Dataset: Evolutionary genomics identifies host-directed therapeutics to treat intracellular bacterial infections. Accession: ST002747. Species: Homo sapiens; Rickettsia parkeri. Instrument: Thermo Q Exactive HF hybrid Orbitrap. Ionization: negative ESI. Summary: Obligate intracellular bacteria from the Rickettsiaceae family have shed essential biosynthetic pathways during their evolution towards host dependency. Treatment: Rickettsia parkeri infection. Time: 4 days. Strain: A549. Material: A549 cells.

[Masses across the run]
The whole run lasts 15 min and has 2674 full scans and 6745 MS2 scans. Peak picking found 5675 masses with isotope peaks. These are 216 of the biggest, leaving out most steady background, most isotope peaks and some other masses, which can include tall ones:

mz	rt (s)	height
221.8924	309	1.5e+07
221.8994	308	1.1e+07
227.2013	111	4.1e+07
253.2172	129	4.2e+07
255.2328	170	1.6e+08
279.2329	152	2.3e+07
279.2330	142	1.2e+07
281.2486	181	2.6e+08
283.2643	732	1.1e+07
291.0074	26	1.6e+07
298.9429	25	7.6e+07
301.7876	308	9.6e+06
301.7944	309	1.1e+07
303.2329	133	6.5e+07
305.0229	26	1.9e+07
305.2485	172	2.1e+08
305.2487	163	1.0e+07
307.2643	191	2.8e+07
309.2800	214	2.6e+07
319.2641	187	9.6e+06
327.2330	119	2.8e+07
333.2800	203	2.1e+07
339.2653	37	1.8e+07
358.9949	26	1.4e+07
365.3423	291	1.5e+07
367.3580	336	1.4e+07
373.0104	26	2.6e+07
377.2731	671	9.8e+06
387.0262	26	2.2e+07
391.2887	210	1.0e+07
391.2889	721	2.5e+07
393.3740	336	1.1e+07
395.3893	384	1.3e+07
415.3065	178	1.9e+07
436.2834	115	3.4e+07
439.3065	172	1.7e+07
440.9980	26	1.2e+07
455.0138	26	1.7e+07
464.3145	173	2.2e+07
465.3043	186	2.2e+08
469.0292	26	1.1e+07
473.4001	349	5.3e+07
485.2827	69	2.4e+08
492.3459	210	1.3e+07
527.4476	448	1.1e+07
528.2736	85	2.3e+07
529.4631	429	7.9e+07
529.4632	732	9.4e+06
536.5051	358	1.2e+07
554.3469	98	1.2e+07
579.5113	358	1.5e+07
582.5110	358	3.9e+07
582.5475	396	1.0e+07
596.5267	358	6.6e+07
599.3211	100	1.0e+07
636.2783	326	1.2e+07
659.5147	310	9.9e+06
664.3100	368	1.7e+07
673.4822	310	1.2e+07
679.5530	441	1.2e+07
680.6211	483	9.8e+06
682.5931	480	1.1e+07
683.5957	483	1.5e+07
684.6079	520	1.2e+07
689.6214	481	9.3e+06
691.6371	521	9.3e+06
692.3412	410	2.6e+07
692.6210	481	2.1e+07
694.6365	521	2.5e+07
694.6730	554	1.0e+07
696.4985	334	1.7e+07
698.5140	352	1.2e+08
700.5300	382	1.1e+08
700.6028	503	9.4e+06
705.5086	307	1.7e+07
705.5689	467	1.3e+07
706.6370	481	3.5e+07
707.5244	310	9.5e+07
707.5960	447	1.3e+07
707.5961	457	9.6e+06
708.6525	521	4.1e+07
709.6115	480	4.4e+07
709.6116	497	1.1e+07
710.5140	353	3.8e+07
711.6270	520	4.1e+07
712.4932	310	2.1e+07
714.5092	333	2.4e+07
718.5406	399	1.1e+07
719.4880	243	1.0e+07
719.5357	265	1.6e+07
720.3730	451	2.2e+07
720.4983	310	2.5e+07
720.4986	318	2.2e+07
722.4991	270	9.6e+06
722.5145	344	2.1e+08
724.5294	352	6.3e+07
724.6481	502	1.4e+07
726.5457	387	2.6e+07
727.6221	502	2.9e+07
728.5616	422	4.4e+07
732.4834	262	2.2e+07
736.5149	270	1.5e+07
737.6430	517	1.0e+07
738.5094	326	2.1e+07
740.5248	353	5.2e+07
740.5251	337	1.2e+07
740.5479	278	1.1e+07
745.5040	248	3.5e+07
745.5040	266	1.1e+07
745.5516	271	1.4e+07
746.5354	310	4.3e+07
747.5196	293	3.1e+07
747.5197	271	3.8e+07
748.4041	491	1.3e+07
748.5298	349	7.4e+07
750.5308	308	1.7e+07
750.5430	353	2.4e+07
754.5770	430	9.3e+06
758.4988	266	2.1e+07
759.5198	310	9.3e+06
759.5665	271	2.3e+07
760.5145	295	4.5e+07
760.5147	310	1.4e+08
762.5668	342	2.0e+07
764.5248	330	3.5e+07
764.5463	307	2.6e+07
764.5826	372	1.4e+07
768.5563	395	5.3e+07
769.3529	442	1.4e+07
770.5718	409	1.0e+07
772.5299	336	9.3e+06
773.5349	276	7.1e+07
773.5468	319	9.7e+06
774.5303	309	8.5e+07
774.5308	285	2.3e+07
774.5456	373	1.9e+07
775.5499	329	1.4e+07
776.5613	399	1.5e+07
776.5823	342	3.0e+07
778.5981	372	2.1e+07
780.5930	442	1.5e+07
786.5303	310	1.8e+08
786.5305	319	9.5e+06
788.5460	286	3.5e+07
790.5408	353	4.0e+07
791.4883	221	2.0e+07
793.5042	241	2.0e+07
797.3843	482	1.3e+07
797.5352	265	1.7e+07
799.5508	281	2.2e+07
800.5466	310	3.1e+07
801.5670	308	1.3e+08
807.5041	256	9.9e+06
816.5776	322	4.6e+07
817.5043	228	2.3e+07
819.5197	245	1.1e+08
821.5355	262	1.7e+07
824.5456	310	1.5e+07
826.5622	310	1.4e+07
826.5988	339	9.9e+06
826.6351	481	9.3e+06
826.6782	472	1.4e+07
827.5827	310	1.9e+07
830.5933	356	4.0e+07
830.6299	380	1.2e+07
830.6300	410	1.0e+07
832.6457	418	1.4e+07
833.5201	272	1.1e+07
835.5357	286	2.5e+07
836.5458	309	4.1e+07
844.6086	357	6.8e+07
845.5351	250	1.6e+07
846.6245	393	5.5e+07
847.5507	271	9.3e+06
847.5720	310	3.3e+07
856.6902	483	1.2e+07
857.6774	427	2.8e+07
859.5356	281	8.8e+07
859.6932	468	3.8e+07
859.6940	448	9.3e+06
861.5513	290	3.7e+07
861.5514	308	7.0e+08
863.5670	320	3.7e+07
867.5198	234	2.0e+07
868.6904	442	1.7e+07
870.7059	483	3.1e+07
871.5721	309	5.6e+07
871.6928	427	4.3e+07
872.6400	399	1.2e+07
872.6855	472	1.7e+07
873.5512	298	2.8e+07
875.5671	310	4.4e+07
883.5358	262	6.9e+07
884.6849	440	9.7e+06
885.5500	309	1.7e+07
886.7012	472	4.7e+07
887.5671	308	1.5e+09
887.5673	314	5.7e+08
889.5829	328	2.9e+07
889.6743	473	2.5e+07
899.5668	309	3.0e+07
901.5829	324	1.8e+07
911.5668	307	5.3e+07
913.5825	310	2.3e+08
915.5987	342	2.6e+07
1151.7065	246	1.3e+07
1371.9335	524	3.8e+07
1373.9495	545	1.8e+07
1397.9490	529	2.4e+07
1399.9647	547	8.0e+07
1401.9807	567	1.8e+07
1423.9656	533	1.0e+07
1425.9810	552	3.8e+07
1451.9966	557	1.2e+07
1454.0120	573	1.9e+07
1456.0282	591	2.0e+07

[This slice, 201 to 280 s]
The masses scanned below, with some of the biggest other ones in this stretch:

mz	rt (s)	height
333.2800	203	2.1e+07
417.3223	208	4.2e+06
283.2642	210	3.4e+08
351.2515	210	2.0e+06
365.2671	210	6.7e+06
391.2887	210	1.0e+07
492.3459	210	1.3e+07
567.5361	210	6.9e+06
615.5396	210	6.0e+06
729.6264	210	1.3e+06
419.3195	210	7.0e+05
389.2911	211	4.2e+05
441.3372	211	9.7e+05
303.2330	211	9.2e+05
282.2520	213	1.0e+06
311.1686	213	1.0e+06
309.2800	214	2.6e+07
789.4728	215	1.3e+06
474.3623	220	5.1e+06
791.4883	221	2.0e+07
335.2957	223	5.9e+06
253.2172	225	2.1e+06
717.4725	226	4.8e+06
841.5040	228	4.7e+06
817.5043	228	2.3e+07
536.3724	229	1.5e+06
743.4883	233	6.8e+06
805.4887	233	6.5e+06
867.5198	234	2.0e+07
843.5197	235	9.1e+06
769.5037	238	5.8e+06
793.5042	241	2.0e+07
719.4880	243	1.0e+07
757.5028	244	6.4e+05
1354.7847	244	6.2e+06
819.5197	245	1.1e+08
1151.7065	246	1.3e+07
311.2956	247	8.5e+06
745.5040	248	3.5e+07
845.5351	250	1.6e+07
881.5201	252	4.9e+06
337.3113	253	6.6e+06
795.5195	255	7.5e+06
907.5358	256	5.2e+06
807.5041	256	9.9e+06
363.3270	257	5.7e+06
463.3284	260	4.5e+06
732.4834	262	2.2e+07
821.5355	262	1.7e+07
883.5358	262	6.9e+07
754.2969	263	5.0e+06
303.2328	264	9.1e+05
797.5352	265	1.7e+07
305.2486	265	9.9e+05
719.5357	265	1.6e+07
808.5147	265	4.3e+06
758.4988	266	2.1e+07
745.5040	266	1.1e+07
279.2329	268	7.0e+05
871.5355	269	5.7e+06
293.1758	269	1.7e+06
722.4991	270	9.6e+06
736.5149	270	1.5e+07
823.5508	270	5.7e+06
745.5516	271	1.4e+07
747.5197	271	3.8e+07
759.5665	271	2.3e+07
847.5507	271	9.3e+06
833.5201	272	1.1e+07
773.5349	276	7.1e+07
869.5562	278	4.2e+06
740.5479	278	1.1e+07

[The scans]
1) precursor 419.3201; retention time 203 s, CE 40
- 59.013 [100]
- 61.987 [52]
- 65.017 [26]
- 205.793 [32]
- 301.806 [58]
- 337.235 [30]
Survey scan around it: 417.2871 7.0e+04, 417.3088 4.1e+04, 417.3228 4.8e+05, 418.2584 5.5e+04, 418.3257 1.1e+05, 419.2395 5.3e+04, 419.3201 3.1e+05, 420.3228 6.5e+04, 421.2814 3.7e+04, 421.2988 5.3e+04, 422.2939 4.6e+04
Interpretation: Best ion formula, uncertain: C23H45O6-. The selected precursor is its M+2 isotope peak.

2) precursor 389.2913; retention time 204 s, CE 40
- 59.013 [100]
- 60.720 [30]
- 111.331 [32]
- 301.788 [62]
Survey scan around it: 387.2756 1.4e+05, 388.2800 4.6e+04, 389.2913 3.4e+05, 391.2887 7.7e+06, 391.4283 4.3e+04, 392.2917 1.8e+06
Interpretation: Best ion formula, uncertain: C21H41O6-. This ion alone may not settle the call. Much of the strong signal is not assigned to this ion.

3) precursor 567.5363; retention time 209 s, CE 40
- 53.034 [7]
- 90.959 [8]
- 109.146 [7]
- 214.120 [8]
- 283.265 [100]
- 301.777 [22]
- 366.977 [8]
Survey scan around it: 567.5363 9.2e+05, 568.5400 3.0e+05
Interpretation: Best ion formula, uncertain: C36H71O4-.
Fragment ions:
283.265 C18H35O2-

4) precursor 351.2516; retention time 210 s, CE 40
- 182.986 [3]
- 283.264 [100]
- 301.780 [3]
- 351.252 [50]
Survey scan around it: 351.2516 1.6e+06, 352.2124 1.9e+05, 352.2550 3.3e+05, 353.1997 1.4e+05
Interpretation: Best ion formula, uncertain: C19H36NaO4-. This ion alone may not settle the call.
Fragment ions:
351.252 C19H36NaO4- precursor
283.264 C18H35O2- (CHNaO2 lost)

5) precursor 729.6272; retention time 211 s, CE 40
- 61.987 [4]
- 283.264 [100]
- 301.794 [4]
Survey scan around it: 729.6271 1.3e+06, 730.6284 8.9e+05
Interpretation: Ranked ion formulas (unconfirmed): C43H85O8- 0.48.

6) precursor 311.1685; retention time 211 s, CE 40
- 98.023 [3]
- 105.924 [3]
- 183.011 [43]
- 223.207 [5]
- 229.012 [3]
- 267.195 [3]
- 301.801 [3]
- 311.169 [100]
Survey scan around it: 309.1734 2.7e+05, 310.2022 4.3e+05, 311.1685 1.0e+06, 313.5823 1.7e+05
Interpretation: Best ion formula, uncertain: C17H27O3S-.
Fragment ions:
311.169 C17H27O3S- precursor
223.207 C15H27O- (C2O2S lost)
183.011 C8H7O3S-
Candidates for C17H28O3S [M-H]-, with the chance of each:
4-undecan-3-ylbenzenesulfonic acid, CCCCCCCCC(CC)c1ccc(S(=O)(=O)O)cc1, p=6%
C11-LAS, CCCCCCC(CCCC)c1ccc(S(=O)(=O)O)cc1, p=6%
4-undecan-2-ylbenzenesulfonic acid, CCCCCCCCCC(C)c1ccc(S(=O)(=O)O)cc1, p=6%
4-undecan-4-ylbenzenesulfonic acid, CCCCCCCC(CCC)c1ccc(S(=O)(=O)O)cc1 (in silico), p=3%
4-undecan-6-ylbenzenesulfonic acid, CCCCCC(CCCCC)c1ccc(S(=O)(=O)O)cc1, p=3%
not listed, p=76%

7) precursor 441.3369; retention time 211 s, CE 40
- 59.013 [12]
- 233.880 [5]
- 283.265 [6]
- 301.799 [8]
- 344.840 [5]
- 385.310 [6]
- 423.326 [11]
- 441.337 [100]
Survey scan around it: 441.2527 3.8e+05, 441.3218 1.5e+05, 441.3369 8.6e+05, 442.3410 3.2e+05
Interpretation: Best ion formula, uncertain: C29H45O3-. A better scan would help confirm this.

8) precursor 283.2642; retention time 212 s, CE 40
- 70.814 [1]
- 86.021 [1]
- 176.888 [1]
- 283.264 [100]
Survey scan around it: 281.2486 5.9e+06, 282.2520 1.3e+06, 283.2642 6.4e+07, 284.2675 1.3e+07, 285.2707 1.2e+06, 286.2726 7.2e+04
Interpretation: Ion formula C18H35O2-; adduct and structure open. May be an in-source fragment.

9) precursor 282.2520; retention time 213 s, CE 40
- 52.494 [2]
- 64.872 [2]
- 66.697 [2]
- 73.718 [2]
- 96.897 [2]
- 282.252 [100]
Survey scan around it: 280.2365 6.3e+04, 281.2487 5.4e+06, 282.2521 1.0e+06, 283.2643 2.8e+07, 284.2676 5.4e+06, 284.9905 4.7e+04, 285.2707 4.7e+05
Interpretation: Best ion formula, uncertain: C18H33O2-. The selected precursor is its M+1 isotope peak.

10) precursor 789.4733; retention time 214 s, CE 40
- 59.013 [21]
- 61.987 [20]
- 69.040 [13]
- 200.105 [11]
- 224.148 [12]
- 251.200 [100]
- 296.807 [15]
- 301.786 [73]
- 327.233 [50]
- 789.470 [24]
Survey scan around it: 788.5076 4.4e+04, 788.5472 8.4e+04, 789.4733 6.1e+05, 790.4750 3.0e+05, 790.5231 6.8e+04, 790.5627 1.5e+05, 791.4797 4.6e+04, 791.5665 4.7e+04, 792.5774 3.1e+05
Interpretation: Best ion formula, uncertain: C44H70O10P-. A better scan would help confirm this.
Fragment ions:
789.470 C44H70O10P- precursor
327.233 C22H31O2-
251.200 C16H27O2-

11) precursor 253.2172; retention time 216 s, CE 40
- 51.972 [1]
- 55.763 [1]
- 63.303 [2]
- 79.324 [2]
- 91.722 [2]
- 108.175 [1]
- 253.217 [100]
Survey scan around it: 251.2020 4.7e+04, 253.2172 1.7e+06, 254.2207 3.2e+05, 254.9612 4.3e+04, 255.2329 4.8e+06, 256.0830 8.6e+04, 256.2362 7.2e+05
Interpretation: Best ion formula, uncertain: C16H29O2-. A better scan would help confirm this.

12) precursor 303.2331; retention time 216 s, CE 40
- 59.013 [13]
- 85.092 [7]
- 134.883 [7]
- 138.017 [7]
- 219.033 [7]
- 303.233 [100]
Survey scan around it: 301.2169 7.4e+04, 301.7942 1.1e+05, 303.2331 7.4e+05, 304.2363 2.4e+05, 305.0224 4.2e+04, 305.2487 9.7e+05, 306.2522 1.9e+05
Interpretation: Best ion formula, uncertain: C20H31O2-. A better scan would help confirm this.

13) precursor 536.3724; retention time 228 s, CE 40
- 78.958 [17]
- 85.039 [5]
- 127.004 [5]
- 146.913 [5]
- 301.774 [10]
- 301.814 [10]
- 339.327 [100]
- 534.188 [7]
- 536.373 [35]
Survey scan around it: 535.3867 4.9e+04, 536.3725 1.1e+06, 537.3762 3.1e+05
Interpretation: Tentatively the lipid LPE 22:0 (C27H56NO7P, [M-H]-). A better scan would help confirm this.
Fragment ions:
536.373 C27H55NO7P- precursor
339.327 C22H43O2-
127.004 C5H3O4-
78.958 O3P-

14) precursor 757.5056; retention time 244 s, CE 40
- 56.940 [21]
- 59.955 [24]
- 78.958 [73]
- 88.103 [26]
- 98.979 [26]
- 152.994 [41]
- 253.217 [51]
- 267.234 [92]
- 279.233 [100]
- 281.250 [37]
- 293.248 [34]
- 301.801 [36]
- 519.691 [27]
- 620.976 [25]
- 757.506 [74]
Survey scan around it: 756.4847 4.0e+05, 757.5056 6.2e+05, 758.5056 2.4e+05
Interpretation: Ion C41H74O10P-, likely [M-H]- of C41H75O10P; structure open.

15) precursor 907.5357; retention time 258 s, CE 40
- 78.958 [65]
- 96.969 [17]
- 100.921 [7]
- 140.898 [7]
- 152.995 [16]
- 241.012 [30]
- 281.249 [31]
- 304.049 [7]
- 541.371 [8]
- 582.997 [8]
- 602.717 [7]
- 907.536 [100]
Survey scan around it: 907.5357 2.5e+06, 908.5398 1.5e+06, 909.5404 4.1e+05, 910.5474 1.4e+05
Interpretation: Ion formula C49H80O13P-; adduct and structure open.

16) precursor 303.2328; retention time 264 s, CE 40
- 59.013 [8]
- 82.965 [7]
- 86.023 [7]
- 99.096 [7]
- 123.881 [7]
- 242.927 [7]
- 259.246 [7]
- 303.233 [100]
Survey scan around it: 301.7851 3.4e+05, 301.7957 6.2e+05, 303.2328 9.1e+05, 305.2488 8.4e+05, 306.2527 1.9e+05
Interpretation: Ion formula C20H31O2-; adduct and structure open. A better scan would help confirm this.

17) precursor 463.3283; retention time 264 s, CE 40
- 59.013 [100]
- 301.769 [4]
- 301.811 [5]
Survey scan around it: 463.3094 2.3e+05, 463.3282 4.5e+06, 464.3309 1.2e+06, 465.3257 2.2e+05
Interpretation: Best ion formula, uncertain: C24H47O8-. A better scan would help confirm this.

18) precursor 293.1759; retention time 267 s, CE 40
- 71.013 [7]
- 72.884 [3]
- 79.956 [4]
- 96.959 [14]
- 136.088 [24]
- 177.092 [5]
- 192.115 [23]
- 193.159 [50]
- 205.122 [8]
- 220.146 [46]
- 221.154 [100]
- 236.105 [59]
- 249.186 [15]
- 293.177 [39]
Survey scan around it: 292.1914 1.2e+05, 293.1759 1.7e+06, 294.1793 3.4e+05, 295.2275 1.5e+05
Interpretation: Precursor loses CO2 to 249.186.

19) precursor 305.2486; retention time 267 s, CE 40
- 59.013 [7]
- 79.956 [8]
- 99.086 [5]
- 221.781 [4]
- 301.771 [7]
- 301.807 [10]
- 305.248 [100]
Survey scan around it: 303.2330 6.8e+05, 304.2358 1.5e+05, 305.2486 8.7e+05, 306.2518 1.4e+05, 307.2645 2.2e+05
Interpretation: Best ion formula, uncertain: C20H33O2-. A better scan would help confirm this.

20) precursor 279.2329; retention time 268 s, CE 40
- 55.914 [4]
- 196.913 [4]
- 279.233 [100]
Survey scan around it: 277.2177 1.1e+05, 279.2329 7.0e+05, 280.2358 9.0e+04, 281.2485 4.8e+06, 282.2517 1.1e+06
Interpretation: Best ion formula, uncertain: C18H31O2-. A better scan would help confirm this.

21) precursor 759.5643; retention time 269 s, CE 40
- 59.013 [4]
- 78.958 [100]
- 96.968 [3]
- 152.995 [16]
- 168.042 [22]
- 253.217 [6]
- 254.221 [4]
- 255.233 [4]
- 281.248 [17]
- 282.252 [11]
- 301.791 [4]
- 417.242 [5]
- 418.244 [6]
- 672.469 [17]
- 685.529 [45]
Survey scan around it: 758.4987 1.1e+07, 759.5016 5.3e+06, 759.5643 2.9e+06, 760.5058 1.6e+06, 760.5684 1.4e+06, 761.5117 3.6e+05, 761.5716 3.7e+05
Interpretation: Best ion formula, uncertain: C41H80N2O8P-. A better scan would help confirm this. The spectrum may be mixed.

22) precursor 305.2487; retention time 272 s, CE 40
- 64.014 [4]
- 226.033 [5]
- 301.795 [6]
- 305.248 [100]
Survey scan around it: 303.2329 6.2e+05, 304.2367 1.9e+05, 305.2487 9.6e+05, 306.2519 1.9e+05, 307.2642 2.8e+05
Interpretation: Best ion formula, uncertain: C20H33O2-. A better scan would help confirm this.

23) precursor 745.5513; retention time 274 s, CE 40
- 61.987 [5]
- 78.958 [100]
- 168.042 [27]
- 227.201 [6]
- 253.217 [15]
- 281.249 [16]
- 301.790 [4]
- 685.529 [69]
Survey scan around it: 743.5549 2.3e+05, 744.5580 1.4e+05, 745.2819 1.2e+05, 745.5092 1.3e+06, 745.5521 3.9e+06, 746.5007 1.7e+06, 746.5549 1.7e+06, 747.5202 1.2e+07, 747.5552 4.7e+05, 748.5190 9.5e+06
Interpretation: Lipid: SM 34:2;O2 (C39H77N2O6P, [M+HCOO]-). Sum composition; the individual chains are not resolved.
Fragment ions:
685.529 C38H74N2O6P- (C2H4O2 lost)
281.249 C18H33O2-
253.217 C16H29O2-
227.201 C14H27O2-
168.042 C4H11NO4P-

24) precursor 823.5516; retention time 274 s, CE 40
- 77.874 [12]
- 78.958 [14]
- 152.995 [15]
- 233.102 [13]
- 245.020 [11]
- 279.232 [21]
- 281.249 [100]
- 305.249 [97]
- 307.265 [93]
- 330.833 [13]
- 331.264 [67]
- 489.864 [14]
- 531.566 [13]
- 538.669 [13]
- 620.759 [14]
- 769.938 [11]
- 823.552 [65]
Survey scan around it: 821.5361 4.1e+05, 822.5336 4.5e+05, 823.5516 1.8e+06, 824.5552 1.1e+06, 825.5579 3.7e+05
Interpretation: PG 40:5, C46H81O10P, [M-H]-; phosphatidylglycerol (or its isomer BMP) by its class-specific fragments.
Fragment ions:
823.552 C46H80O10P- precursor
331.264 C22H35O2-
307.265 C20H35O2-
305.249 C20H33O2-
281.249 C18H33O2-
279.232 C18H31O2-
152.995 C3H6O5P-
78.958 O3P-

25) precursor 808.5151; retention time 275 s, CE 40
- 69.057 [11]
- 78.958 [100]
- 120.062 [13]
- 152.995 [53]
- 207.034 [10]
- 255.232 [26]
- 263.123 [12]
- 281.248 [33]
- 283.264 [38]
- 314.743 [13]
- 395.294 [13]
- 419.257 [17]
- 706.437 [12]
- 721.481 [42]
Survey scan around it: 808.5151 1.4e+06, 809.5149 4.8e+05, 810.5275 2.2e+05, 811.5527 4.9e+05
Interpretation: Ion formula C44H75NO10P-; adduct and structure open.
Fragment ions:
721.481 C41H70O8P- (C3H5NO2 lost)
706.437 C43H63O6P-•
419.257 C21H40O6P-
395.294 C27H39O2-
283.264 C18H35O2-
281.248 C18H33O2-
255.232 C16H31O2-
152.995 C3H6O5P-

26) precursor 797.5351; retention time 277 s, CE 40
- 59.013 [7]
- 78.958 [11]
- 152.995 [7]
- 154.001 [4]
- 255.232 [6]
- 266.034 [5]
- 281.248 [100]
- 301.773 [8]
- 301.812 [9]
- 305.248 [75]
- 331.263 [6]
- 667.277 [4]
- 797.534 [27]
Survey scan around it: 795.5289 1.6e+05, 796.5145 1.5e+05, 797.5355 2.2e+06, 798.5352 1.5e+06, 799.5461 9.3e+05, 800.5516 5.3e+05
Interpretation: Fragments are those of a phosphatidylglycerol (or its isomer BMP). Mass fits PG 18:1_20:3, C44H79O10P, as [M-H]-.
Fragment ions:
797.534 C44H78O10P- precursor
305.248 C20H33O2-
281.248 C18H33O2-
152.995 C3H6O5P-

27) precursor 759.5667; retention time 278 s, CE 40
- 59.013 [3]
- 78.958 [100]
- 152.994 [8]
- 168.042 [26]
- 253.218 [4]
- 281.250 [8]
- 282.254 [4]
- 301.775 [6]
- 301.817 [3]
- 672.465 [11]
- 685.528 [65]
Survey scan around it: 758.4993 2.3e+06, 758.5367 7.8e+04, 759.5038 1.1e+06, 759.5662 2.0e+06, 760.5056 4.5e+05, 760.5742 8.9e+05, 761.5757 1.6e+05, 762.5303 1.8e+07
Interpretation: Comes out with scan 23, and the two masses fit one molecule, C39H77N2O6P, as [M+HCOO]- there and [M+CH3COO]- here. The ion is then C41H80N2O8P-.

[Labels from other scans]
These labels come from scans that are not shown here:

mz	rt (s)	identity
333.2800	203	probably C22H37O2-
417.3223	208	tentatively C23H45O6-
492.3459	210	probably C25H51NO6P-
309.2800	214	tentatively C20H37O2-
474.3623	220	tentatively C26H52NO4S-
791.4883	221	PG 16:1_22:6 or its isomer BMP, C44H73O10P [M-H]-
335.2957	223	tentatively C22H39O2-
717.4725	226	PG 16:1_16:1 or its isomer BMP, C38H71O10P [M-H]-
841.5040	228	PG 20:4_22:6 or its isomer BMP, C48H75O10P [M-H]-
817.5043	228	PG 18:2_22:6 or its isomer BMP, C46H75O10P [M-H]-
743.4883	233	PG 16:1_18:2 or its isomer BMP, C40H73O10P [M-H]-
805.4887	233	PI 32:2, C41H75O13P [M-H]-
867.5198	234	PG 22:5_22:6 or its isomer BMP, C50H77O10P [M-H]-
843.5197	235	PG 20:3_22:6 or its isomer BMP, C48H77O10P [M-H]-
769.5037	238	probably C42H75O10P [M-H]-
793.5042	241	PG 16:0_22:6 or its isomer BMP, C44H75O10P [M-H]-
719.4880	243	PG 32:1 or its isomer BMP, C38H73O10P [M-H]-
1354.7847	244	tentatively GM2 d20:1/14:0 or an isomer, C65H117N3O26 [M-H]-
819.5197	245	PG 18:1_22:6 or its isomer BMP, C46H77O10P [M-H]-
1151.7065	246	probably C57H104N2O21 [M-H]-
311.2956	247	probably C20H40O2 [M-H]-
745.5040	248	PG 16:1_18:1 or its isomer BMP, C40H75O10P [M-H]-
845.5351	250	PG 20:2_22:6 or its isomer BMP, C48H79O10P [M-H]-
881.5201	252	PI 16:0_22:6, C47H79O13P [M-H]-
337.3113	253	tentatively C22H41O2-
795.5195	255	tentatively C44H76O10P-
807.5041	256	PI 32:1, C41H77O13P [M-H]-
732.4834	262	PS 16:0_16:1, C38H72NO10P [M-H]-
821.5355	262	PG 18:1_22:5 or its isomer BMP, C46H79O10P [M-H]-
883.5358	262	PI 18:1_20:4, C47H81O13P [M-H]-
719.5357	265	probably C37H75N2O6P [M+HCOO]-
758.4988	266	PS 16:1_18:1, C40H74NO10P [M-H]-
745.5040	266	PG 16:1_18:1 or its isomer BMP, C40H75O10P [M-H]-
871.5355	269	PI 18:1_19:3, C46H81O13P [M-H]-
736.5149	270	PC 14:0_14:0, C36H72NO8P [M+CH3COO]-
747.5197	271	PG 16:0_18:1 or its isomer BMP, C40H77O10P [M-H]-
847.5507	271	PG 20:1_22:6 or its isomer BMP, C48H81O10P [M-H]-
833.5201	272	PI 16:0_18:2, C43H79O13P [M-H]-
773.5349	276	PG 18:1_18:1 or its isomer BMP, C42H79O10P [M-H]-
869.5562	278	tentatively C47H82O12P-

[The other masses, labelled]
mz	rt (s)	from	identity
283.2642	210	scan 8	probably C18H35O2-, which with 351.2515, 365.2671 and 567.5361 fits [M-H]- of C18H36O2
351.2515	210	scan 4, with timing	probably [M-H+HCOONa]- of the molecule that gives 283.2642 (C18H36O2)
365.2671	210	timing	probably [M-H+CH3COONa]- of the molecule that gives 283.2642 (C18H36O2)
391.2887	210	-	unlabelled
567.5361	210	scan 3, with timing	probably [2M-H]- of the molecule that gives 283.2642 (C18H36O2)
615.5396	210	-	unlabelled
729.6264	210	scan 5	unlabelled
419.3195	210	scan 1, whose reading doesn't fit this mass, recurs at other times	unlabelled (perhaps background, or a peak's tail)
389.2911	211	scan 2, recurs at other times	tentatively C21H41O6- (the spectrum may be mixed) (perhaps background, or a peak's tail)
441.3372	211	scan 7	tentatively C29H45O3-
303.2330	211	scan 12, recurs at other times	tentatively C20H31O2- (perhaps background, or a peak's tail)
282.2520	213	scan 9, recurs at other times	perhaps an isotope peak of C18H33O2- (perhaps background, or a peak's tail)
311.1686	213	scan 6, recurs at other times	tentatively C17H27O3S- (perhaps background, or a peak's tail)
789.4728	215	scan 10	tentatively C44H70O10P-
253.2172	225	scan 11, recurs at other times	tentatively C16H29O2- (perhaps background, or a peak's tail)
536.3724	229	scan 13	tentatively LPE 22:0, C27H56NO7P [M-H]-
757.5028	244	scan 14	probably C41H75O10P [M-H]-
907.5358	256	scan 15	probably C49H80O13P-
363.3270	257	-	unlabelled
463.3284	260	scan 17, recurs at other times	tentatively C24H47O8- (perhaps background, or a peak's tail)
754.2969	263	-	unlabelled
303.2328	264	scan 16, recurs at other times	probably C20H31O2- (perhaps background, or a peak's tail)
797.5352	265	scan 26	PG 18:1_20:3 or its isomer BMP, C44H79O10P [M-H]-
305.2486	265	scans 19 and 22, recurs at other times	tentatively C20H33O2- (perhaps background, or a peak's tail)
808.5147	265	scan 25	C44H75NO10P-
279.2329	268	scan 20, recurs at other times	tentatively C18H31O2- (perhaps background, or a peak's tail)
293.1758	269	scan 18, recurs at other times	unlabelled (perhaps background, or a peak's tail)
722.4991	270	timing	probably [M+HCOO]- of the molecule that gives 736.5149 (PC 14:0_14:0)
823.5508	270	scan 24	PG 40:5 or its isomer BMP, C46H81O10P [M-H]-
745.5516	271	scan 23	SM 34:2;O2, C39H77N2O6P [M+HCOO]-
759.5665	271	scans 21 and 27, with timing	probably [M+CH3COO]- of the molecule that gives 745.5516 (SM 34:2;O2)
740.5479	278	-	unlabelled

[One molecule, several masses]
- At 210 s, 4 masses probably come from one molecule, C18H36O2: 283.2642 [M-H]-, 351.2515 [M-H+HCOONa]-, 365.2671 [M-H+CH3COONa]- and 567.5361 [2M-H]-.
- At 270 s, 2 masses probably come from one molecule, PC 14:0_14:0 (C36H72NO8P): 736.5149 [M+CH3COO]- and 722.4991 [M+HCOO]-.
- At 271 s, 2 masses probably come from one molecule, SM 34:2;O2 (C39H77N2O6P): 745.5516 [M+HCOO]- and 759.5665 [M+CH3COO]-.